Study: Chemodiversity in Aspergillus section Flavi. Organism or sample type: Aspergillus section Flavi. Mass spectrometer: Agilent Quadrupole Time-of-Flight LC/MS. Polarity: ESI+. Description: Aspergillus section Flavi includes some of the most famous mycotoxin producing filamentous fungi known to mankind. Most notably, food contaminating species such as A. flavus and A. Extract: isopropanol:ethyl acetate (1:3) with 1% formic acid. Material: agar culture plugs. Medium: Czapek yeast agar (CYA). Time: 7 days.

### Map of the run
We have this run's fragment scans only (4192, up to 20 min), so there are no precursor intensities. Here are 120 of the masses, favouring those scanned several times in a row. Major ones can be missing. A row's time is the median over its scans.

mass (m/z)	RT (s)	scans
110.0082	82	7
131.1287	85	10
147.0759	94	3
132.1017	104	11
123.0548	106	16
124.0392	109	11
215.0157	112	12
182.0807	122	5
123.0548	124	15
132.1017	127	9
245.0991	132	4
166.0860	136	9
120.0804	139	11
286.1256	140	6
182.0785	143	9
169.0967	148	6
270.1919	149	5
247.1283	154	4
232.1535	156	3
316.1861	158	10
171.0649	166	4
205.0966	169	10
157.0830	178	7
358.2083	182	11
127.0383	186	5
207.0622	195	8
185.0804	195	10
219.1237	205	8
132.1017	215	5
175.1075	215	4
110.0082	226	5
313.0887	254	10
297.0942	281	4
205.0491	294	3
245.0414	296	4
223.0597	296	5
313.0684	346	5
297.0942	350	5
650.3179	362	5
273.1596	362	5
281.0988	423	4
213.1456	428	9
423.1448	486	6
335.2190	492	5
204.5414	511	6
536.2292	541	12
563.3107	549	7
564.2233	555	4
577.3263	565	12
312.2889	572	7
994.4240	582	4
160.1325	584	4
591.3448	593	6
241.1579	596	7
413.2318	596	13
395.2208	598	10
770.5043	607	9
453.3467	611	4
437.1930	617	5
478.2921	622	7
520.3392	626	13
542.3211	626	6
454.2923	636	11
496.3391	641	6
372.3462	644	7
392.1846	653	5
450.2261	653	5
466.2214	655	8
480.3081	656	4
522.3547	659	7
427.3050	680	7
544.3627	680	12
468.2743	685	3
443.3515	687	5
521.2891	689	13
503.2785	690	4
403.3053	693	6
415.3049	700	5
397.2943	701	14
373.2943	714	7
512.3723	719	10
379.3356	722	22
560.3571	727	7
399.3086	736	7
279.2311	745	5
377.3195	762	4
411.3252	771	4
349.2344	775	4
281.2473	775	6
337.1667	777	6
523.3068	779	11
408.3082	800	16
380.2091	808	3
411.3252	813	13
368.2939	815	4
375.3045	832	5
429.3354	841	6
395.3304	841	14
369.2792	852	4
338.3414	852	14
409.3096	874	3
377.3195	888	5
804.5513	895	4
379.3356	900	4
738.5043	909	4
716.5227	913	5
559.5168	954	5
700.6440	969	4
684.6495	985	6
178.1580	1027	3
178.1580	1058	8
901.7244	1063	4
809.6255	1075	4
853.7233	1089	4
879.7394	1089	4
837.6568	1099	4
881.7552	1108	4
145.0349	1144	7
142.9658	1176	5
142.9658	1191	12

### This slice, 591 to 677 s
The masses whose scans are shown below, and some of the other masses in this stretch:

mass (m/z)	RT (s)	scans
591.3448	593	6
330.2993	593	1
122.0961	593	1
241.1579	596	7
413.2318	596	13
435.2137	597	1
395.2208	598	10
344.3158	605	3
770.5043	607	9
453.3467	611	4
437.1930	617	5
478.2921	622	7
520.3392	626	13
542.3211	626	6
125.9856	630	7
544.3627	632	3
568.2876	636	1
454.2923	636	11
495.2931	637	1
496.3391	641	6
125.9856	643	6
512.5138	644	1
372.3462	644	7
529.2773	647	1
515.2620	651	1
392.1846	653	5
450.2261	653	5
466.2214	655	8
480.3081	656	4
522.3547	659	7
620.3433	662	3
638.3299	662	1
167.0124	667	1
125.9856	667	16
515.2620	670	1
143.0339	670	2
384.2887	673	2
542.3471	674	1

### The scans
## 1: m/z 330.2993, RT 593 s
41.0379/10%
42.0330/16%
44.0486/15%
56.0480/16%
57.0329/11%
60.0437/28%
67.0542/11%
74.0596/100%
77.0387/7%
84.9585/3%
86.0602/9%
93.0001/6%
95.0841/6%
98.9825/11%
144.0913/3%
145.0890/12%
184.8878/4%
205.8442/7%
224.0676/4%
Best ion formula, uncertain: C19H40NO3+. (p = 0.88).
Peaks:
  m/z 86.0602 C4H8NO+
  m/z 77.0387 C6H5+
  m/z 74.0596 C3H8NO+
  m/z 67.0542 C5H7+
  m/z 60.0437 C2H6NO+
  m/z 57.0329 C3H5O+
  m/z 44.0486 C2H6N+
  m/z 42.0330 C2H4N+
  m/z 41.0379 C3H5+

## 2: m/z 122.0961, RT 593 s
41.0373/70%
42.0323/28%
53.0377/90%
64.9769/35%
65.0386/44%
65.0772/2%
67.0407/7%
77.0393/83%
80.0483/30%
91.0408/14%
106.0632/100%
Ion formula C8H12N+; adduct and structure open. A better scan would help confirm this.

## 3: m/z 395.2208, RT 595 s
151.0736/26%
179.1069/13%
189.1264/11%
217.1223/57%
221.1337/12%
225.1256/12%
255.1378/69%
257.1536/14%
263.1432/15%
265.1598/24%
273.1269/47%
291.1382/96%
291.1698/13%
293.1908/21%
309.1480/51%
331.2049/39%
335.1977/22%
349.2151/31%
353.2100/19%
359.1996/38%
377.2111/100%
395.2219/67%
Ion formula C25H31O4+; adduct and structure open. (p = 0.99).
Chance of each structure for C25H30O4 [M+H]+:
  Curvulaide A, CC(=O)Cc1c(C)cc2c(c1C=C(C)C=C(C)C=CC(=O)O)C(C)C(=O)C(C)C2 (0.46)
  not listed (0.54)
Peaks:
  m/z 395.2219 precursor
  m/z 377.2111 C25H29O3+ (loss of H2O)
  m/z 359.1996 C25H27O2+ (loss of 2 H2O)
  m/z 353.2100 C23H29O3+ (loss of C2H2O)
  m/z 349.2151 C24H29O2+ (loss of CH2O2)
  m/z 331.2049 C24H27O+ (loss of CH2O2 + H2O)
  m/z 309.1480 C20H21O3+ (loss of C5H10O)
  m/z 291.1382 C20H19O2+
  m/z 263.1432 C19H19O+
  m/z 257.1536 C17H21O2+
  m/z 255.1378 C17H19O2+
  m/z 217.1223 C14H17O2+
  m/z 189.1264 C13H17O+
  m/z 179.1069 C11H15O2+

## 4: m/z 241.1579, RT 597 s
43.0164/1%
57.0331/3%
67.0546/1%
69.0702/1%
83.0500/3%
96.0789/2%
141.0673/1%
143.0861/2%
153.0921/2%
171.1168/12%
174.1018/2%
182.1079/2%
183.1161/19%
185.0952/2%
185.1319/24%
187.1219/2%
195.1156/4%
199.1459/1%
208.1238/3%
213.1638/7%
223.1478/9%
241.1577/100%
Ion formula C17H21O+; adduct and structure open. (p = 0.99).
Peaks:
  m/z 241.1577 precursor
  m/z 223.1478 C17H19+ (loss of H2O)
  m/z 213.1638 C16H21+ (loss of CO)
  m/z 208.1238 C16H16+•
  m/z 195.1156 C15H15+ (loss of C2H6O)
  m/z 185.1319 C14H17+ (loss of C3H4O)
  m/z 185.0952 C13H13O+ (loss of C4H8)
  m/z 183.1161 C14H15+ (loss of C3H6O)
  m/z 171.1168 C13H15+ (loss of C4H6O)
  m/z 143.0861 C11H11+ (loss of C6H10O)
  m/z 69.0702 C5H9+
  m/z 67.0546 C5H7+
  m/z 57.0331 C3H5O+

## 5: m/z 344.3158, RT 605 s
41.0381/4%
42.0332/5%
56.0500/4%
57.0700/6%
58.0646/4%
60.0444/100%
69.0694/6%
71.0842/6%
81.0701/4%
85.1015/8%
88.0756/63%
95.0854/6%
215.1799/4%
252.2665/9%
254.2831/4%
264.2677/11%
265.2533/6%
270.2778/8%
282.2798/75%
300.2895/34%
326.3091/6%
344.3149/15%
Ion formula C20H42NO3+; adduct and structure open. (p = 0.98).
Chance of each structure for C20H41NO3 [M+H]+:
  4-(hydroxymethyl)-2-methyl-6-tetradecyl-1,3-oxazinan-5-ol, CCCCCCCCCCCCCCC1OC(C)NC(CO)C1O (0.39)
  not listed (0.61)
Peaks:
  m/z 344.3149 precursor
  m/z 300.2895 C18H38NO2+ (loss of C2H4O)
  m/z 270.2778 C17H36NO+ (loss of C3H6O2)
  m/z 264.2677 C18H34N+
  m/z 95.0854 C7H11+
  m/z 88.0756 C4H10NO+
  m/z 85.1015 C6H13+
  m/z 81.0701 C6H9+
  m/z 69.0694 C5H9+
  m/z 60.0444 C2H6NO+
  m/z 58.0646 C3H8N+
  m/z 57.0700 C4H9+
  m/z 56.0500 C3H6N+
  m/z 42.0332 C2H4N+

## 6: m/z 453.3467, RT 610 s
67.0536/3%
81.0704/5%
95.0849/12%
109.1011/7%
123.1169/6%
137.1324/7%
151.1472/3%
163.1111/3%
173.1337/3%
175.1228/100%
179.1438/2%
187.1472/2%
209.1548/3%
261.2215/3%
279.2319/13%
Best ion formula, uncertain: C29H45N2O2+. (p = 0.82).
Peaks:
  m/z 279.2319 C18H31O2+
  m/z 175.1228 C11H15N2+
  m/z 137.1324 C10H17+
  m/z 123.1169 C9H15+
  m/z 109.1011 C8H13+
  m/z 95.0849 C7H11+
  m/z 81.0704 C6H9+

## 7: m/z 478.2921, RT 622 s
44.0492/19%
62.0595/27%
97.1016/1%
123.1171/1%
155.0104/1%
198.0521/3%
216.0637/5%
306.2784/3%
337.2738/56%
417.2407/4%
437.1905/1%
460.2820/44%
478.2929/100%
Lipid: LPE 18:2 (C23H44NO7P, [M+H]+).
Peaks:
  m/z 478.2929 precursor
  m/z 460.2820 C23H43NO6P+ (loss of H2O)
  m/z 417.2407 C21H38O6P+ (loss of C2H7NO)
  m/z 337.2738 C21H37O3+
  m/z 306.2784 C20H36NO+
  m/z 198.0521 C5H13NO5P+
  m/z 62.0595 C2H8NO+
  m/z 44.0492 C2H6N+

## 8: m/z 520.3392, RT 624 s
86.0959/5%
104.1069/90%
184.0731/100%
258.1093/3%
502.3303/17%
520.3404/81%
Lipid: LPC 18:2 (C26H50NO7P, [M+H]+).
Peaks:
  m/z 520.3404 precursor
  m/z 184.0731 C5H15NO4P+
  m/z 104.1069 C5H14NO+
  m/z 86.0959 C5H12N+

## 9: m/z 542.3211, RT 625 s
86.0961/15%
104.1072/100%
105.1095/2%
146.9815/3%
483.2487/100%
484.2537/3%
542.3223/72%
Appears at about the same time as scan 8, and together they fit one molecule, C26H50NO7P, as [M+H]+ there and [M+Na]+ here. That would make the ion C26H50NNaO7P+.
Peaks:
  m/z 542.3223 precursor
  m/z 483.2487 C23H41NaO7P+ (loss of C3H9N)
  m/z 104.1072 C5H14NO+
  m/z 86.0961 C5H12N+

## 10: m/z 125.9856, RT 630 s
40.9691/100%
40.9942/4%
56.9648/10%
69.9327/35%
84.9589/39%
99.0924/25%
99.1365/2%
Reads as inorganic or metal-containing ion. (p = 0.80)

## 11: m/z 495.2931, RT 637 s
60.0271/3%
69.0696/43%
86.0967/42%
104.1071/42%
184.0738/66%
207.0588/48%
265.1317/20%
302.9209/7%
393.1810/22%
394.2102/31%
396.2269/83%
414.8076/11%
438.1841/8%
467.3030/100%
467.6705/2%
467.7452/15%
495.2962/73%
Fragments with one fitting formula: 104.1071 C5H14NO+, 86.0967 C5H12N+, 69.0696 C5H9+. No formula scored well. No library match.

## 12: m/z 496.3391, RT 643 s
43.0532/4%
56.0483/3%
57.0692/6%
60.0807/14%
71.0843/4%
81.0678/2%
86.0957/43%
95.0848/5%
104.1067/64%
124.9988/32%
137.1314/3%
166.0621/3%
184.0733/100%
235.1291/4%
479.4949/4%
Fragments are those of a lysophosphatidylcholine. Mass fits LPC 16:0, C24H50NO7P, as [M+H]+.
Peaks:
  m/z 184.0733 C5H15NO4P+
  m/z 124.9988 C2H6O4P+
  m/z 104.1067 C5H14NO+
  m/z 95.0848 C7H11+
  m/z 86.0957 C5H12N+
  m/z 60.0807 C3H10N+
  m/z 57.0692 C4H9+
  m/z 43.0532 C3H7+

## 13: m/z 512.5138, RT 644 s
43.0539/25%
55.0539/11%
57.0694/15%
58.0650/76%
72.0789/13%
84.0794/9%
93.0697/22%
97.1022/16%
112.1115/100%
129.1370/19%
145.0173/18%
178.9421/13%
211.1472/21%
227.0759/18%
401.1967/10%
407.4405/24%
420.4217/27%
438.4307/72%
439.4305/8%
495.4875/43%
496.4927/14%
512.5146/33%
Losses from the precursor: NH3 to 495.4875. Candidate ion formulas, none certain: C31H66N3O2+ 0.79. The first would be C31H65N3O2 as [M+H]+. Assuming C31H66N3O2+: peaks explained: 495.4875 C31H63N2O2+, 438.4307 C28H56NO2+, 112.1115 C7H14N+, 93.0697 C7H9+, 58.0650 C3H8N+, 57.0694 C4H9+, 55.0539 C4H7+, 43.0539 C3H7+. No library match.

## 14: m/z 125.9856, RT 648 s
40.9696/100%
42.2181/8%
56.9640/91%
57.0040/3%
Reads as inorganic or metal-containing ion. A better scan would help confirm this. (p = 0.78)

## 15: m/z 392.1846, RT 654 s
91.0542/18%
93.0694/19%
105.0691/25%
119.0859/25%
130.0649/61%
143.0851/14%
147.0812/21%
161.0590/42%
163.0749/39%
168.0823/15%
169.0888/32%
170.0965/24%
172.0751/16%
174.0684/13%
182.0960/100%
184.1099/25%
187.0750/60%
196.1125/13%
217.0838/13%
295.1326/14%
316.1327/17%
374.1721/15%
Best ion formula, uncertain: C24H26NO4+. A better scan would help confirm this. (p = 0.76).
Peaks:
  m/z 316.1327 C21H18NO2+ (loss of C3H8O2)
  m/z 295.1326 C19H19O3+ (loss of C5H7NO)
  m/z 196.1125 C14H14N+
  m/z 187.0750 C12H11O2+
  m/z 182.0960 C13H12N+
  m/z 172.0751 C11H10NO+
  m/z 170.0965 C12H12N+
  m/z 169.0888 C12H11N+•
  m/z 163.0749 C10H11O2+
  m/z 161.0590 C10H9O2+
  m/z 143.0851 C11H11+
  m/z 130.0649 C9H8N+
  m/z 119.0859 C9H11+
  m/z 105.0691 C8H9+
  m/z 93.0694 C7H9+
  m/z 91.0542 C7H7+

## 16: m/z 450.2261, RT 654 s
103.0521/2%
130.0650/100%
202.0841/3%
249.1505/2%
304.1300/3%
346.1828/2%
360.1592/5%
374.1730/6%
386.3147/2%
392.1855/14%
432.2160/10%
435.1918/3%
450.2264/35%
Ion C27H32NO5+, likely [M+H]+ of C27H31NO5; structure open. (p = 0.93).
Chance of each structure for C27H31NO5 [M+H]+:
  CC1(C)OC23CCC4(C)C(O)(C2=CC(=O)C1O3)C(O)CC1Cc2c([nH]c3ccccc23)C14C (0.26)
  CC(C)(O)C1OC2=CCC3(C)C(O)(C2=CC1=O)C(O)CC1Cc2c([nH]c4ccccc24)C13C (0.09)
  not listed (0.65)
Peaks:
  m/z 450.2264 precursor
  m/z 432.2160 C27H30NO4+ (loss of H2O)
  m/z 392.1855 C24H26NO4+ (loss of C3H6O)
  m/z 374.1730 C24H24NO3+ (loss of C3H8O2)
  m/z 360.1592 C23H22NO3+ (loss of C4H10O2)
  m/z 130.0650 C9H8N+

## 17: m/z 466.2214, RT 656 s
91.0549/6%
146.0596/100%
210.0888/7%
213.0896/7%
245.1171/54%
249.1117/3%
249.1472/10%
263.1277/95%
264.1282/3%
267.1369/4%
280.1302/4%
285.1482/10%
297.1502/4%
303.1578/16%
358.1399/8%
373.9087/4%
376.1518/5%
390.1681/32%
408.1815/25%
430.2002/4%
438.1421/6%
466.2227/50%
Ion formula C27H32NO6+; adduct and structure open. (p = 0.99).
Peaks:
  m/z 466.2227 precursor
  m/z 430.2002 C27H28NO4+ (loss of 2 H2O)
  m/z 390.1681 C24H24NO4+ (loss of C3H8O2)
  m/z 376.1518 C23H22NO4+ (loss of C4H10O2)
  m/z 303.1578 C18H23O4+
  m/z 285.1482 C18H21O3+
  m/z 263.1277 C15H19O4+
  m/z 249.1472 C15H21O3+
  m/z 245.1171 C15H17O3+
  m/z 213.0896 C14H13O2+
  m/z 146.0596 C9H8NO+
  m/z 91.0549 C7H7+

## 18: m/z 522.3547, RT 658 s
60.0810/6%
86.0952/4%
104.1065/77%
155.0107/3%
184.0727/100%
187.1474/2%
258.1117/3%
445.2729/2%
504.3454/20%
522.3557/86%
[M+H]+ of LPC 18:1, C26H52NO7P (rule-based lipid annotation).
Peaks:
  m/z 522.3557 precursor
  m/z 504.3454 C26H51NO6P+ (loss of H2O)
  m/z 184.0727 C5H15NO4P+
  m/z 104.1065 C5H14NO+
  m/z 60.0810 C3H10N+

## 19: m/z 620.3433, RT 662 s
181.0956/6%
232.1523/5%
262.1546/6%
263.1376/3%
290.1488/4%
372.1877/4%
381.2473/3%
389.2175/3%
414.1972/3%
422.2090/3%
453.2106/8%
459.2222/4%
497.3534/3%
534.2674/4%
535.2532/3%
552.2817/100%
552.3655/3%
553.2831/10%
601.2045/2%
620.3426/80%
Best ion formula, uncertain: C34H46N5O6+. (p = 0.85).
Peaks:
  m/z 620.3426 precursor
  m/z 552.2817 C29H38N5O6+ (loss of C5H8)
  m/z 459.2222 C23H31N4O6+
  m/z 453.2106 C24H29N4O5+
  m/z 290.1488 C15H20N3O3+
  m/z 262.1546 C14H20N3O2+

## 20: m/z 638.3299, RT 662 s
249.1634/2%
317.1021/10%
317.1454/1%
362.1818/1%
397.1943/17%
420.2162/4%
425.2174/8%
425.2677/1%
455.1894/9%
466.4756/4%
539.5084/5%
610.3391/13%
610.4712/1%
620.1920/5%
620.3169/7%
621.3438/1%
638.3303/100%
Best ion formula, uncertain: C35H45N5NaO5+. Another ion of the same compound would help confirm this.

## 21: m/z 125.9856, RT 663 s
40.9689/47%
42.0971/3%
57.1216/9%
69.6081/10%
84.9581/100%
Reads as inorganic or metal-containing ion. (p = 0.80)

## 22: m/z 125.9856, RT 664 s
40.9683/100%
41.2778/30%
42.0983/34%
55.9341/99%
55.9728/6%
Reads as inorganic or metal-containing ion. A better scan would help confirm this. (p = 0.78)

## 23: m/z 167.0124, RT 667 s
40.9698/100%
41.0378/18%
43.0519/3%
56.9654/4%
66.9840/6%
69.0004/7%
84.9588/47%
Reads as inorganic or metal-containing ion. (p = 0.80)

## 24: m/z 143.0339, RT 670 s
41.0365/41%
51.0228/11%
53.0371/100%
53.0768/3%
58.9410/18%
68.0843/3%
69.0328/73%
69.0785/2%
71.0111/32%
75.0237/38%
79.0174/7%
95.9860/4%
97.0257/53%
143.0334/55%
Ion formula C6H7O4+; adduct and structure open.

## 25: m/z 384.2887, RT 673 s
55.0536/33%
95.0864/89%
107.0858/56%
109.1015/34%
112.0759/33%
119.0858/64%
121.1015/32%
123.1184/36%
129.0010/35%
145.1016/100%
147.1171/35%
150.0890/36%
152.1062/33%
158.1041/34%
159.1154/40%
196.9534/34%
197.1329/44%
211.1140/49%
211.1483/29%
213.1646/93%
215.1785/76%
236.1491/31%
Ion formula C25H38NO2+; adduct and structure open. (p = 0.97).
Peaks:
  m/z 215.1785 C16H23+
  m/z 211.1483 C16H19+
  m/z 197.1329 C15H17+
  m/z 152.1062 C9H14NO+
  m/z 147.1171 C11H15+
  m/z 145.1016 C11H13+
  m/z 121.1015 C9H13+
  m/z 119.0858 C9H11+
  m/z 112.0759 C6H10NO+
  m/z 109.1015 C8H13+
  m/z 107.0858 C8H11+
  m/z 55.0536 C4H7+

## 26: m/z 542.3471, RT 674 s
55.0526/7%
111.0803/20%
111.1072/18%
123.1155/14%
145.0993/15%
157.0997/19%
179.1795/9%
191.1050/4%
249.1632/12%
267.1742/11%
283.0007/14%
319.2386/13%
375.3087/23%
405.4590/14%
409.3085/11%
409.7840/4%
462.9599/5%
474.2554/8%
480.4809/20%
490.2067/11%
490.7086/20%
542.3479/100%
Best ion formula, uncertain: C32H48NO6+.

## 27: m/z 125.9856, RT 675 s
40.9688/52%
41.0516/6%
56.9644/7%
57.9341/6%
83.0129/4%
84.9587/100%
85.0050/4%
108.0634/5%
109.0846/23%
Reads as inorganic or metal-containing ion. (p = 0.80)

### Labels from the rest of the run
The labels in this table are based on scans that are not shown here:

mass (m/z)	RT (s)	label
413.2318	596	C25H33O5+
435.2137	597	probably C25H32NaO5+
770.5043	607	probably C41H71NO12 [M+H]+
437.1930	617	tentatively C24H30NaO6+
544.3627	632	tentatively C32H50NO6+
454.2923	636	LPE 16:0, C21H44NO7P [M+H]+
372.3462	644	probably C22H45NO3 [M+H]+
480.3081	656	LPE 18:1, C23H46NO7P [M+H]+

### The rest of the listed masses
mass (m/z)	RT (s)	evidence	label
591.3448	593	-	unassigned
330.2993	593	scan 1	tentatively C19H40NO3+
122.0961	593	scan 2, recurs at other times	probably C8H12N+ (perhaps background, or a peak's tail)
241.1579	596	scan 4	C17H21O+
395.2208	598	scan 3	C25H31O4+
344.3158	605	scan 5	C20H42NO3+
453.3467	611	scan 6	tentatively C29H45N2O2+
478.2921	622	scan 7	LPE 18:2, C23H44NO7P [M+H]+
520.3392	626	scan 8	LPC 18:2, C26H50NO7P [M+H]+
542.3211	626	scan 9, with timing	probably [M+Na]+ of the molecule that gives 520.3392 (LPC 18:2)
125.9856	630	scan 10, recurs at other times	probably an inorganic or metal-containing ion (perhaps background, or a peak's tail)
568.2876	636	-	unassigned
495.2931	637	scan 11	unassigned
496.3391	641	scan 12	LPC 16:0, C24H50NO7P [M+H]+
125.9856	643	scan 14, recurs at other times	probably an inorganic or metal-containing ion (perhaps background, or a peak's tail)
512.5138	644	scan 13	unassigned
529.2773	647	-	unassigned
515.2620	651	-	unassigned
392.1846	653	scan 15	tentatively C24H26NO4+
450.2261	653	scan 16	probably C27H31NO5 [M+H]+
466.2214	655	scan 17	C27H32NO6+
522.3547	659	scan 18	LPC 18:1, C26H52NO7P [M+H]+
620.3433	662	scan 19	tentatively C34H46N5O6+
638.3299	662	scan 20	tentatively C35H45N5NaO5+
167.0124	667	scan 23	probably an inorganic or metal-containing ion
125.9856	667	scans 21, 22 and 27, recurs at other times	probably an inorganic or metal-containing ion (perhaps background, or a peak's tail)
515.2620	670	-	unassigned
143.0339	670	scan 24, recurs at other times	probably C6H7O4+ (perhaps background, or a peak's tail)
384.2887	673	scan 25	C25H38NO2+
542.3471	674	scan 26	tentatively C32H48NO6+

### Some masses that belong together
- At 626 s, 2 masses probably come from one molecule, LPC 18:2 (C26H50NO7P): 520.3392 [M+H]+ and 542.3211 [M+Na]+.